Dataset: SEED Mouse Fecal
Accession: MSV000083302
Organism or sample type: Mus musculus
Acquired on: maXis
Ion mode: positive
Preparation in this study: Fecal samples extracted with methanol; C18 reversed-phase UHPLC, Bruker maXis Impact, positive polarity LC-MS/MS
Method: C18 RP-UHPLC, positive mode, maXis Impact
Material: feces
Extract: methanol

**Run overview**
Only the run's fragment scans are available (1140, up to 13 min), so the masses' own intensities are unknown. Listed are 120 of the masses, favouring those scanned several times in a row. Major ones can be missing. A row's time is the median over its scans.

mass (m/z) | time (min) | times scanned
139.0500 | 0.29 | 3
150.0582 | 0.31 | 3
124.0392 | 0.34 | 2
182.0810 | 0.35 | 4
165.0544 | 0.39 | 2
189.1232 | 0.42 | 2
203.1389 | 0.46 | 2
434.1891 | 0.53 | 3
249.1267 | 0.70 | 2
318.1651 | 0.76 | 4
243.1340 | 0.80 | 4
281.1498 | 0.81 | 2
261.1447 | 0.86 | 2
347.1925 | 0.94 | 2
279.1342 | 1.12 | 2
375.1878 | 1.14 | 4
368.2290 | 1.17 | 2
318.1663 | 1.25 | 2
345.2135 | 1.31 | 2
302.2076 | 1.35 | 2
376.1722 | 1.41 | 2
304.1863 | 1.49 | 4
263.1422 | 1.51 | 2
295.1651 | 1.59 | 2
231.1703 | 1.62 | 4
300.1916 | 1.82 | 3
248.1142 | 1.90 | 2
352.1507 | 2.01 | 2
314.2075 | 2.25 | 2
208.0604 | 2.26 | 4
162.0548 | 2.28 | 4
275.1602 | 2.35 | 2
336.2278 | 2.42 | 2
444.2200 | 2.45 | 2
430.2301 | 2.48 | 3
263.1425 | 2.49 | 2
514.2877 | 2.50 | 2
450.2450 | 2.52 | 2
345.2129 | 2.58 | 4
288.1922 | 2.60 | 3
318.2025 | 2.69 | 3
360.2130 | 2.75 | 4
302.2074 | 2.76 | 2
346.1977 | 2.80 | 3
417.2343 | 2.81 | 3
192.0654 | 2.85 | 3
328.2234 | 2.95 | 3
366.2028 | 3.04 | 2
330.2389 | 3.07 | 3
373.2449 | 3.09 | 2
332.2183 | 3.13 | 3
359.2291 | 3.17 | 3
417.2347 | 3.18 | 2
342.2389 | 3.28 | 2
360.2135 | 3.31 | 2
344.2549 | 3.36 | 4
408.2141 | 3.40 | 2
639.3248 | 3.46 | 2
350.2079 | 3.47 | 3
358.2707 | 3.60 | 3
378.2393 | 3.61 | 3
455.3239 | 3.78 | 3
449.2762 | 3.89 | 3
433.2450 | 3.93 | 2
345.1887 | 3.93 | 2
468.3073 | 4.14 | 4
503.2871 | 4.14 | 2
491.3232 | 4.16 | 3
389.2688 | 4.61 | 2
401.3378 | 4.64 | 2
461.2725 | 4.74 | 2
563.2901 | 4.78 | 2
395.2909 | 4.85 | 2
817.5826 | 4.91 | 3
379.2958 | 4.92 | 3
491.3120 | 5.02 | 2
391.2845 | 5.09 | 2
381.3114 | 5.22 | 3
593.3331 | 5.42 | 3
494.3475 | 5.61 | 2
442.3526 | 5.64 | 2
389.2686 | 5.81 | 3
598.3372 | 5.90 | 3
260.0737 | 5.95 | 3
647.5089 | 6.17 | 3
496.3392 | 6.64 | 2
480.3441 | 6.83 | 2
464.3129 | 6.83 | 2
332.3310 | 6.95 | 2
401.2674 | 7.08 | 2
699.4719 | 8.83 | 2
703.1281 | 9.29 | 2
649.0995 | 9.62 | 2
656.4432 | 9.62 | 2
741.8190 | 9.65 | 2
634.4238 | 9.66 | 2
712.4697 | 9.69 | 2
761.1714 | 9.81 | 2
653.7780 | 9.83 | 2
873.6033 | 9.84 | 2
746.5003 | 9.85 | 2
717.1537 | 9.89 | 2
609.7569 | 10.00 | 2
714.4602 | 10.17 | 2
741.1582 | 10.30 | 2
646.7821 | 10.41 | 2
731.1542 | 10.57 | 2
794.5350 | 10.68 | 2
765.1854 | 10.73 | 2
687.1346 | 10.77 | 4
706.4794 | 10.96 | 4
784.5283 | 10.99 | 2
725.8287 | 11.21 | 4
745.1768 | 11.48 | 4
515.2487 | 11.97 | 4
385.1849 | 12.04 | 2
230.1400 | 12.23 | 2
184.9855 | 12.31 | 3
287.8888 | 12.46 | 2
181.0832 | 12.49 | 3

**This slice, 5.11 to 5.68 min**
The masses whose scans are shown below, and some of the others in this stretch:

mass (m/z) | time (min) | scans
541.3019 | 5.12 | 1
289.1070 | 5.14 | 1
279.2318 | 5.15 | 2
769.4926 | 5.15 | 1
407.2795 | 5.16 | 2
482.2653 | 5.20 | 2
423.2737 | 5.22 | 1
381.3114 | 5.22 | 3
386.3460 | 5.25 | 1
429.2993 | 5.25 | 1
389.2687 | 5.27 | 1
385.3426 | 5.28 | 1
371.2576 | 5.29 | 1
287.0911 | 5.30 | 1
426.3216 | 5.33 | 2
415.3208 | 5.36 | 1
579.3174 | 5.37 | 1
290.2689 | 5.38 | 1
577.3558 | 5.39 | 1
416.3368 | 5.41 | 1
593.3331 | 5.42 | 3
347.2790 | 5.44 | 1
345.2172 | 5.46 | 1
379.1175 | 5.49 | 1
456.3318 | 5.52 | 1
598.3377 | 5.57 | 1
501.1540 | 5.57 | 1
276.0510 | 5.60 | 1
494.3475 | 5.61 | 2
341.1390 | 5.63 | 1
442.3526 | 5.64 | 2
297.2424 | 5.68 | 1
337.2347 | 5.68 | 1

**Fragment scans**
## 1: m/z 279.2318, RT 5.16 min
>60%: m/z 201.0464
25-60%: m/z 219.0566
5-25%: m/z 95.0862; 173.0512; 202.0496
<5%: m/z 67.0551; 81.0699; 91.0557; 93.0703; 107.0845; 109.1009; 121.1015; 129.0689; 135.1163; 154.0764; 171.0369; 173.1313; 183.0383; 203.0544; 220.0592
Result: Ion formula C18H31O2+; adduct and structure open. A better scan would help confirm this. Some main peaks are unassigned, so the spectrum may be mixed.

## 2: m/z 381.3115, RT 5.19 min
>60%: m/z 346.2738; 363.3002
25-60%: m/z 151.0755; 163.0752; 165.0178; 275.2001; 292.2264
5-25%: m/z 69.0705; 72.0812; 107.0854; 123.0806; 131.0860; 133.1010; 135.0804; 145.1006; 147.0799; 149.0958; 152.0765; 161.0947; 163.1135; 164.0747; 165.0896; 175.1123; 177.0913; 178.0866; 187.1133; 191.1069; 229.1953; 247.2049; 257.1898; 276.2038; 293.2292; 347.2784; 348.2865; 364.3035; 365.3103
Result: Ion formula probably C22H41N2O3+. Confidence 0.55.
Fragment ions: 69.0705 C5H9+; 72.0812 C4H10N+; 107.0854 C8H11+; 123.0806 C8H11O+; 131.0860 C10H11+; 133.1010 C10H13+; 135.0804 C9H11O+; 145.1006 C11H13+; 147.0799 C10H11O+; 149.0958 C10H13O+; 151.0755 C9H11O2+; 163.0752 C10H11O2+; 175.1123 C12H15O+; 177.0913 C11H13O2+; 178.0866 C10H12NO2+; 191.1069 C12H15O2+; 247.2049 C17H27O+ (loss of C5H14N2O2); 292.2264 C18H30NO2+ (loss of C4H11NO); 346.2738 C22H36NO2+ (loss of H2O + NH3); 363.3002 C22H39N2O2+ (loss of H2O)

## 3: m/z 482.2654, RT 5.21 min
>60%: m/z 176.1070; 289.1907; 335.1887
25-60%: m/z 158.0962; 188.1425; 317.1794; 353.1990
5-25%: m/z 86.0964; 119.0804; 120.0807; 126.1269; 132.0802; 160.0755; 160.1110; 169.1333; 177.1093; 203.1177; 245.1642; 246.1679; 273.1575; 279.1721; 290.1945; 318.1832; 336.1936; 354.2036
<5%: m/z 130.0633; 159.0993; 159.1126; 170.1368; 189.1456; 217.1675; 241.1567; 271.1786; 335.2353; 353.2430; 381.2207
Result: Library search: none. No confident formula. Small ions: 158.0962 C11H12N+, 132.0802 C9H10N+, 126.1269 C8H16N+, 120.0807 C8H10N+, 86.0964 C5H12N+. Possible markers: 86.0964 (leucine or isoleucine immonium).

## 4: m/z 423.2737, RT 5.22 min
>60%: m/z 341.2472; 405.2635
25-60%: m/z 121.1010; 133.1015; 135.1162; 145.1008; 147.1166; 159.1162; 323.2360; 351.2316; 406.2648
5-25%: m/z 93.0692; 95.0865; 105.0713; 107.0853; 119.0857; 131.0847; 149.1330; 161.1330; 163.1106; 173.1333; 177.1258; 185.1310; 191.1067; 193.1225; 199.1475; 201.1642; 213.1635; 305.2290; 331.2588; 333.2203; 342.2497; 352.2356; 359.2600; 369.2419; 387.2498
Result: Likely formula C24H38O6 ([M+H]+, ion C24H39O6+). Confidence 0.93.
Fragment ions: 93.0692 C7H9+; 107.0853 C8H11+; 119.0857 C9H11+; 121.1010 C9H13+; 131.0847 C10H11+; 133.1015 C10H13+; 135.1162 C10H15+; 145.1008 C11H13+; 147.1166 C11H15+; 149.1330 C11H17+; 159.1162 C12H15+; 161.1330 C12H17+; 163.1106 C11H15O+; 173.1333 C13H17+; 191.1067 C12H15O2+; 193.1225 C12H17O2+; 199.1475 C15H19+; 201.1642 C15H21+; 213.1635 C16H21+; 323.2360 C23H31O+; 333.2203 C24H29O+; 341.2472 C23H33O2+; 351.2316 C24H31O2+; 369.2419 C24H33O3+ (loss of 3 H2O); 405.2635 C24H37O5+ (loss of H2O)

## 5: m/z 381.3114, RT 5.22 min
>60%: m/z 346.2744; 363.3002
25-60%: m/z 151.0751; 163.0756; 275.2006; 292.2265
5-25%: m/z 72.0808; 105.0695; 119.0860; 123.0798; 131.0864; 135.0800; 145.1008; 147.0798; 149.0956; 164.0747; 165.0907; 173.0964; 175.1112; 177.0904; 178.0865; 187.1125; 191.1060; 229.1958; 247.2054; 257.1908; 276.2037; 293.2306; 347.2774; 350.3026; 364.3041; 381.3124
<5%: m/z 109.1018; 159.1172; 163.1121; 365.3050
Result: Ion formula probably C22H41N2O3+. Confidence 0.55.
Fragment ions: 72.0808 C4H10N+; 105.0695 C8H9+; 109.1018 C8H13+; 119.0860 C9H11+; 123.0798 C8H11O+; 135.0800 C9H11O+; 145.1008 C11H13+; 147.0798 C10H11O+; 149.0956 C10H13O+; 151.0751 C9H11O2+; 159.1172 C12H15+; 163.0756 C10H11O2+; 163.1121 C11H15O+; 165.0907 C10H13O2+; 173.0964 C12H13O+; 175.1112 C12H15O+; 177.0904 C11H13O2+; 178.0865 C10H12NO2+; 187.1125 C13H15O+; 191.1060 C12H15O2+; 247.2054 C17H27O+ (loss of C5H14N2O2); 292.2265 C18H30NO2+ (loss of C4H11NO); 346.2744 C22H36NO2+ (loss of H2O + NH3); 363.3002 C22H39N2O2+ (loss of H2O); 381.3124 precursor

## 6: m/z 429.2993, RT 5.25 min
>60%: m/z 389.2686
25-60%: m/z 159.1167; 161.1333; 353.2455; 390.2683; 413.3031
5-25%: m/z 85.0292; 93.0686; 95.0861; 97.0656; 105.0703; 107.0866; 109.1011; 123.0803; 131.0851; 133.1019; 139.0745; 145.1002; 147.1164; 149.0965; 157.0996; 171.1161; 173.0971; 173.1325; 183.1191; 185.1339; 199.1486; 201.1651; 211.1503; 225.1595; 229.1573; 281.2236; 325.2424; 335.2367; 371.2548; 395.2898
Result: Ion formula C27H41O4+; adduct and structure open. Confidence 0.94.
Fragment ions: 85.0292 C4H5O2+; 95.0861 C7H11+; 97.0656 C6H9O+; 105.0703 C8H9+; 109.1011 C8H13+; 123.0803 C8H11O+; 131.0851 C10H11+; 133.1019 C10H13+; 139.0745 C8H11O2+; 145.1002 C11H13+; 147.1164 C11H15+; 149.0965 C10H13O+; 159.1167 C12H15+; 161.1333 C12H17+; 171.1161 C13H15+; 173.1325 C13H17+; 199.1486 C15H19+; 335.2367 C24H31O+; 353.2455 C24H33O2+ (loss of C3H8O2); 389.2686 C24H37O4+ (loss of C3H4)

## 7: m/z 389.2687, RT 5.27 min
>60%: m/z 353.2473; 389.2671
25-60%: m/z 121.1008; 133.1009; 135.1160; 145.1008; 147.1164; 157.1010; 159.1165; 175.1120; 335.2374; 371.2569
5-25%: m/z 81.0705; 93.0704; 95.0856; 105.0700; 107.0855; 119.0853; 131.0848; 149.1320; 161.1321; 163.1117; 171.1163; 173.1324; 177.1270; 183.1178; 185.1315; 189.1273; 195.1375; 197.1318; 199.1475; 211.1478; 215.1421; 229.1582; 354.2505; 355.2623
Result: Ion formula C24H37O4+; adduct and structure open. Confidence 1.00. Likely class: Steroids and steroid derivatives.
Fragment ions: 81.0705 C6H9+; 93.0704 C7H9+; 95.0856 C7H11+; 105.0700 C8H9+; 107.0855 C8H11+; 119.0853 C9H11+; 121.1008 C9H13+; 131.0848 C10H11+; 133.1009 C10H13+; 135.1160 C10H15+; 145.1008 C11H13+; 147.1164 C11H15+; 149.1320 C11H17+; 157.1010 C12H13+; 159.1165 C12H15+; 161.1321 C12H17+; 163.1117 C11H15O+; 171.1163 C13H15+; 173.1324 C13H17+; 175.1120 C12H15O+; 177.1270 C12H17O+; 185.1315 C14H17+; 189.1273 C13H17O+; 195.1375 C12H19O2+ (loss of C12H18O2); 197.1318 C15H17+ (loss of C9H20O4); 199.1475 C15H19+ (loss of C9H18O4); 211.1478 C16H19+ (loss of C8H18O4); 215.1421 C15H19O+ (loss of C9H18O3); 229.1582 C16H21O+ (loss of C8H16O3); 335.2374 C24H31O+ (loss of 3 H2O); 353.2473 C24H33O2+ (loss of 2 H2O); 371.2569 C24H35O3+ (loss of H2O); 389.2671 precursor

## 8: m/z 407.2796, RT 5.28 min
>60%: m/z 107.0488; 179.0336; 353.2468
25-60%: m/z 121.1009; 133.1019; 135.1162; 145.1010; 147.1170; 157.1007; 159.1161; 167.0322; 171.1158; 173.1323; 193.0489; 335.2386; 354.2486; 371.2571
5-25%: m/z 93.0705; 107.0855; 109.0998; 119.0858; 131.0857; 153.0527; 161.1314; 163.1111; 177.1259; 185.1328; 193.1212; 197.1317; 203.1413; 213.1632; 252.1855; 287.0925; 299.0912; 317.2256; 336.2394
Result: Likely formula C24H38O5 ([M+H]+, ion C24H39O5+). Confidence 0.92. Likely class: Steroids and steroid derivatives.
Ranked candidates for C24H38O5 [M+H]+: CC(CCC(=O)O)C1CCC2C3C(=O)C(O)C4CC(O)CCC4(C)C3CCC12C 0.07; CC(CCC(=O)O)C1CCC2C3C(=CC(O)C12C)C1(C)CCC(O)CC1CC3O 0.05; something else 0.88
Fragment ions: 93.0705 C7H9+; 107.0488 C7H7O+; 107.0855 C8H11+; 119.0858 C9H11+; 121.1009 C9H13+; 131.0857 C10H11+; 133.1019 C10H13+; 135.1162 C10H15+; 145.1010 C11H13+; 147.1170 C11H15+; 157.1007 C12H13+; 159.1161 C12H15+; 161.1314 C12H17+; 163.1111 C11H15O+; 171.1158 C13H15+; 173.1323 C13H17+; 179.0336 C9H7O4+; 185.1328 C14H17+; 193.0489 C10H9O4+; 193.1212 C12H17O2+; 197.1317 C15H17+; 213.1632 C16H21+ (loss of C8H18O5); 317.2256 C24H29+; 353.2468 C24H33O2+ (loss of 3 H2O); 371.2571 C24H35O3+ (loss of 2 H2O)

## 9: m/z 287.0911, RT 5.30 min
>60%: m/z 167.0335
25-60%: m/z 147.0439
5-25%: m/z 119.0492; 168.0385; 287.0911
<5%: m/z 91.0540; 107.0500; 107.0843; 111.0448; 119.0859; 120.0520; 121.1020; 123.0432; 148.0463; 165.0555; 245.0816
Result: [M+H]+, C16H14O5, COc1cc(O)c2c(c1)OC(c1ccc(O)cc1)CC2=O, Sakuranetin [level 2]. Belongs to Phenylpropanoids and polyketides > Flavonoids.
Fragment ions: 91.0540 C7H7+ benzyl/tropylium; 107.0500 C7H7O+ (loss of C9H8O4); 111.0448 C6H7O2+ (loss of C10H8O3); 119.0492 C8H7O+ (loss of C8H8O4); 123.0432 C7H7O2+ (loss of C9H8O3); 147.0439 C9H7O2+ (loss of C7H8O3); 165.0555 C9H9O3+ (loss of C7H6O2); 167.0335 C8H7O4+ (loss of C8H8O); 287.0911 precursor

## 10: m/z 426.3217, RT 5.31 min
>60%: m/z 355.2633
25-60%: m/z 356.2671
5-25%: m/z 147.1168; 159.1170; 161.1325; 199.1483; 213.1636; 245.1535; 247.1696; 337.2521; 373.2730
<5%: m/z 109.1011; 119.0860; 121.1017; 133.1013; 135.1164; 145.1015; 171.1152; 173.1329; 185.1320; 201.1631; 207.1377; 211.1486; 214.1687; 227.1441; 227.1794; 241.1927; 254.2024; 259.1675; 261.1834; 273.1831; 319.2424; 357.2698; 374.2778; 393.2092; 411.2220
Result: Formula C24H40O5, ion [M+NH4]+. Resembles cholic acid (OC1CC2C(C(O)CC3CC(O)CCC32C)C2CCC(C(C)CCC(=O)O)C12C) but not peak for peak; possibly an isomer. Class: Lipids and lipid-like molecules > Steroids and steroid derivatives.
Fragment ions: 119.0860 C9H11+; 121.1017 C9H13+; 133.1013 C10H13+; 135.1164 C10H15+; 145.1015 C11H13+; 147.1168 C11H15+; 159.1170 C12H15+; 161.1325 C12H17+; 173.1329 C13H17+; 185.1320 C14H17+; 199.1483 C15H19+; 213.1636 C16H21+; 227.1794 C17H23+; 337.2521 C24H33O+; 355.2633 C24H35O2+; 373.2730 C24H37O3+ (loss of 2 H2O + NH3)

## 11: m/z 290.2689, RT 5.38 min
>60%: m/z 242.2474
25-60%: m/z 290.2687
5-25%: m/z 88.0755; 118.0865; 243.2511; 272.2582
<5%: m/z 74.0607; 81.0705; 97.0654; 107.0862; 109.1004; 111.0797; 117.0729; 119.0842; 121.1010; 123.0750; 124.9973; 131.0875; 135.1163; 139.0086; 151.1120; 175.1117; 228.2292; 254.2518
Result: Ion formula probably C16H36NO3+. Confidence 0.50.
Ranked candidates for C16H36NO3 [M]+: dodecyl-hydroxy-bis(2-hydroxyethyl)azanium, CCCCCCCCCCCC[N+](O)(CCO)CCO 0.43; something else 0.57
Fragment ions: 74.0607 C3H8NO+; 88.0755 C4H10NO+; 118.0865 C5H12NO2+ (loss of C11H24O); 242.2474 C15H32NO+ (loss of CH4O2); 272.2582 C16H34NO2+ (loss of H2O); 290.2687 precursor

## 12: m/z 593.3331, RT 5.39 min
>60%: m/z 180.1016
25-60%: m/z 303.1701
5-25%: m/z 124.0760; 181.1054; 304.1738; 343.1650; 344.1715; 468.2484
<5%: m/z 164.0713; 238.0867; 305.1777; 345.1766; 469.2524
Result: Tentatively Urobilinogen, CCC1=C(C)C(Cc2[nH]c(Cc3[nH]c(CC4NC(=O)C(C)=C4CC)c(C)c3CCC(=O)O)c(CCC(=O)O)c2C)NC1=O (C33H44N4O6, [M+H]+). Confidence 0.69. Likely class: Tetrapyrroles and derivatives.
Ranked candidates for C33H44N4O6 [M+H]+: Urobilinogen, CCC1=C(C)C(Cc2[nH]c(Cc3[nH]c(CC4NC(=O)C(C)=C4CC)c(C)c3CCC(=O)O)c(CCC(=O)O)c2C)NC1=O 0.69; CCC1=C(C)C(Cc2[nH]c(Cc3[nH]c(CC4NC(=O)C(CC)=C4C)c(C)c3CCC(=O)O)c(CCC(=O)O)c2C)NC1=O 0.06; something else 0.25
Fragment ions: 124.0760 C7H10NO+; 180.1016 C10H14NO2+; 303.1701 C17H23N2O3+; 343.1650 C19H23N2O4+; 344.1715 C19H24N2O4+•; 468.2484 C26H34N3O5+ (loss of C7H11NO)

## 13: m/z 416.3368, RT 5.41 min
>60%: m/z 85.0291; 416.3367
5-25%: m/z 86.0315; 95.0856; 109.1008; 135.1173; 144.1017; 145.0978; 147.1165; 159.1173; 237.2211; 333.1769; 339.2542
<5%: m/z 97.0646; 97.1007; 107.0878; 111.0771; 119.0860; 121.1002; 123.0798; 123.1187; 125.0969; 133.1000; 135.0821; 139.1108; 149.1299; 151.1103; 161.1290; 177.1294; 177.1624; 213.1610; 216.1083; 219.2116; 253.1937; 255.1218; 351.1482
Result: [M+H]+ of CAR 16:0;O, C23H45NO5 (rule-based lipid annotation).
Fragment ions: 85.0291 C4H5O2+; 95.0856 C7H11+; 97.0646 C6H9O+; 97.1007 C7H13+; 109.1008 C8H13+; 119.0860 C9H11+; 121.1002 C9H13+; 123.0798 C8H11O+; 125.0969 C8H13O+; 135.1173 C10H15+; 139.1108 C9H15O+; 144.1017 C7H14NO2+; 147.1165 C11H15+; 159.1173 C12H15+; 219.2116 C16H27+; 237.2211 C16H29O+ (loss of C7H17NO4); 339.2542 C20H35O4+; 416.3367 precursor

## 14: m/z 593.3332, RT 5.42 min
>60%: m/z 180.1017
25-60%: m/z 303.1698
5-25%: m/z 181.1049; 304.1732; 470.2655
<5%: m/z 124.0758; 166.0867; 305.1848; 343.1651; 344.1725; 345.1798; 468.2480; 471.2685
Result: Tentatively Urobilinogen, CCC1=C(C)C(Cc2[nH]c(Cc3[nH]c(CC4NC(=O)C(C)=C4CC)c(C)c3CCC(=O)O)c(CCC(=O)O)c2C)NC1=O (C33H44N4O6, [M+H]+). Confidence 0.65. Likely class: Tetrapyrroles and derivatives.
Ranked candidates for C33H44N4O6 [M+H]+: Urobilinogen, CCC1=C(C)C(Cc2[nH]c(Cc3[nH]c(CC4NC(=O)C(C)=C4CC)c(C)c3CCC(=O)O)c(CCC(=O)O)c2C)NC1=O 0.65; CCC1=C(C)C(Cc2[nH]c(Cc3[nH]c(CC4NC(=O)C(CC)=C4C)c(C)c3CCC(=O)O)c(CCC(=O)O)c2C)NC1=O 0.06; something else 0.29
Fragment ions: 180.1017 C10H14NO2+; 303.1698 C17H23N2O3+; 470.2655 C26H36N3O5+ (loss of C7H9NO)

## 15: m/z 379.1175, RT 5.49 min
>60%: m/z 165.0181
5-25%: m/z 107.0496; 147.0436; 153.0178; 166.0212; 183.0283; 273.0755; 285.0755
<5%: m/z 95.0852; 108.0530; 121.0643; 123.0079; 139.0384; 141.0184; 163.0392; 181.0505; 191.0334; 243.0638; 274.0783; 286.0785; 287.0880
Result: Likely formula C22H18O6 ([M+H]+, ion C22H19O6+). Confidence 0.96. Likely class: Diarylheptanoids.
Ranked candidates for C22H18O6 [M+H]+: Phelligrin A, O=C1CC(c2ccc(O)cc2)Oc2cc(O)c(Cc3ccccc3O)c(O)c21 0.11; something else 0.89
Fragment ions: 107.0496 C7H7O+; 147.0436 C9H7O2+; 153.0178 C7H5O4+; 165.0181 C8H5O4+; 183.0283 C8H7O5+ (loss of C14H12O); 273.0755 C15H13O5+ (loss of C7H6O); 285.0755 C16H13O5+ (loss of C6H6O)

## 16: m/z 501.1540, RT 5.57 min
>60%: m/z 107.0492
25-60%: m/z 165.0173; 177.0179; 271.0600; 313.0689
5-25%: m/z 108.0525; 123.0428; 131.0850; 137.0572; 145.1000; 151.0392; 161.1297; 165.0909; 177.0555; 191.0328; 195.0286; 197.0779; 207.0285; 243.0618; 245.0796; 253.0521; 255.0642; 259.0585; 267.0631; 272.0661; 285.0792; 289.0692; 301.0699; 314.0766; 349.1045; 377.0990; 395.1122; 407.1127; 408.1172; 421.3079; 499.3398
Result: Likely formula C29H24O8 ([M+H]+, ion C29H25O8+). Confidence 0.93. Likely class: Diarylheptanoids.
Ranked candidates for C29H24O8 [M+H]+: gericudranin D, O=C1c2c(O)c(Cc3ccc(O)cc3)c(O)c(Cc3ccc(O)cc3)c2OC(c2ccc(O)cc2)C1O 0.13; something else 0.87
Fragment ions: 107.0492 C7H7O+; 131.0850 C10H11+; 151.0392 C8H7O3+; 165.0173 C8H5O4+; 165.0909 C10H13O2+; 177.0179 C9H5O4+; 191.0328 C10H7O4+; 195.0286 C9H7O5+; 207.0285 C10H7O5+; 245.0796 C14H13O4+; 255.0642 C15H11O4+; 271.0600 C15H11O5+; 289.0692 C15H13O6+; 301.0699 C16H13O6+; 313.0689 C17H13O6+ (loss of C12H12O2); 395.1122 C22H19O7+ (loss of C7H6O); 407.1127 C23H19O7+ (loss of C6H6O)

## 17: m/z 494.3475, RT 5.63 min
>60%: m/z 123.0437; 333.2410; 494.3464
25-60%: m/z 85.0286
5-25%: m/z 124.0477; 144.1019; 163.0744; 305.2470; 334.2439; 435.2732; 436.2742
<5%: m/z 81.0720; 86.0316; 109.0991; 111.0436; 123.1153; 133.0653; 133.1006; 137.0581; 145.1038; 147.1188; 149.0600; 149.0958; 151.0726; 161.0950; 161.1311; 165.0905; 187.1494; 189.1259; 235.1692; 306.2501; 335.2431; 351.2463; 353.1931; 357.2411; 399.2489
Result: Level 3: CAR 21:4;O2 | C28H47NO6 | [M+H]+.
Fragment ions: 85.0286 C4H5O2+; 111.0436 C6H7O2+; 123.0437 C7H7O2+; 144.1019 C7H14NO2+; 149.0958 C10H13O+; 163.0744 C10H11O2+; 305.2470 C20H33O2+ (loss of C8H15NO4); 333.2410 C21H33O3+ (loss of C7H15NO3); 435.2732 C25H39O6+ (loss of C3H9N); 494.3464 precursor

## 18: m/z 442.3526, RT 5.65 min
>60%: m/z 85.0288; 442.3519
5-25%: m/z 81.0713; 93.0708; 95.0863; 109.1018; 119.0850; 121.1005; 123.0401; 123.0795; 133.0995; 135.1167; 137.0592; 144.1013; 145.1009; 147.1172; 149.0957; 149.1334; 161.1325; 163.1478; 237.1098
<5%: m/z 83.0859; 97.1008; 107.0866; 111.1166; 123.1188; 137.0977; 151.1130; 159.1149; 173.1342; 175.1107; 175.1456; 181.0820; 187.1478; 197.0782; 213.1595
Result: acylcarnitine; CAR 18:1;O; C25H47NO5; [M+H]+.
Fragment ions: 85.0288 C4H5O2+; 93.0708 C7H9+; 95.0863 C7H11+; 109.1018 C8H13+; 111.1166 C8H15+; 119.0850 C9H11+; 121.1005 C9H13+; 123.0795 C8H11O+; 135.1167 C10H15+; 137.0592 C8H9O2+; 144.1013 C7H14NO2+; 145.1009 C11H13+; 147.1172 C11H15+; 149.0957 C10H13O+; 161.1325 C12H17+; 163.1478 C12H19+; 175.1107 C12H15O+; 187.1478 C14H19+; 442.3519 precursor

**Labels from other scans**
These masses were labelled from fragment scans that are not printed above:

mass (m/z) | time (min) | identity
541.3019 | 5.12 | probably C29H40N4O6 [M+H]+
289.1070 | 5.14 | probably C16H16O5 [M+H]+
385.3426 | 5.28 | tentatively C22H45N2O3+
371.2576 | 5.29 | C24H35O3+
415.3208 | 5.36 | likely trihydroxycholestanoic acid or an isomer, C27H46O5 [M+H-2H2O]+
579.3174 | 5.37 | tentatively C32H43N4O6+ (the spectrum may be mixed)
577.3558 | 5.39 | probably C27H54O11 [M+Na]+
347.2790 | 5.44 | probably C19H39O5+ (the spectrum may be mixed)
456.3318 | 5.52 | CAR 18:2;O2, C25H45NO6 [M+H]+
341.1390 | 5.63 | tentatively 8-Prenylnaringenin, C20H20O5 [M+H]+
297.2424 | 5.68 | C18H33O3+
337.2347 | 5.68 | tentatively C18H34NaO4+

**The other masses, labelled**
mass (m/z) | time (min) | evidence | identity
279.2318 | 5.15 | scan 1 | probably C18H31O2+ (the spectrum may be mixed)
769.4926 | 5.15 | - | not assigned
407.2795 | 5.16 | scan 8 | probably C24H38O5 [M+H]+
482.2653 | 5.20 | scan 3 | not assigned
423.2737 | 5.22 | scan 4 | probably C24H38O6 [M+H]+
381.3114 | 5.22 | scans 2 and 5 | tentatively C22H41N2O3+
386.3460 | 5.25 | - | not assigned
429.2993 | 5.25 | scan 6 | C27H41O4+
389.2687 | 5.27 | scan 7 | C24H37O4+
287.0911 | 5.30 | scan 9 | putatively Sakuranetin, C16H14O5 [M+H]+
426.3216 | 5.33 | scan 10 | tentatively cholic acid or an isomer, C24H40O5 [M+NH4]+
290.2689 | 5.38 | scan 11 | tentatively C16H36NO3+
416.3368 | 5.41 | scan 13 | CAR 16:0;O, C23H45NO5 [M+H]+
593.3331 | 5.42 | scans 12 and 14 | tentatively Urobilinogen, C33H44N4O6 [M+H]+
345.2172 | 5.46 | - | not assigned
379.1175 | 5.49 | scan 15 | probably C22H18O6 [M+H]+
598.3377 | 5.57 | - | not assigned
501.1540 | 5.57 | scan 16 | probably C29H24O8 [M+H]+
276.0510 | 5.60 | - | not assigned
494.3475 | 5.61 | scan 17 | CAR 21:4;O2, C28H47NO6 [M+H]+
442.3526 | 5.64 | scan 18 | CAR 18:1;O, C25H47NO5 [M+H]+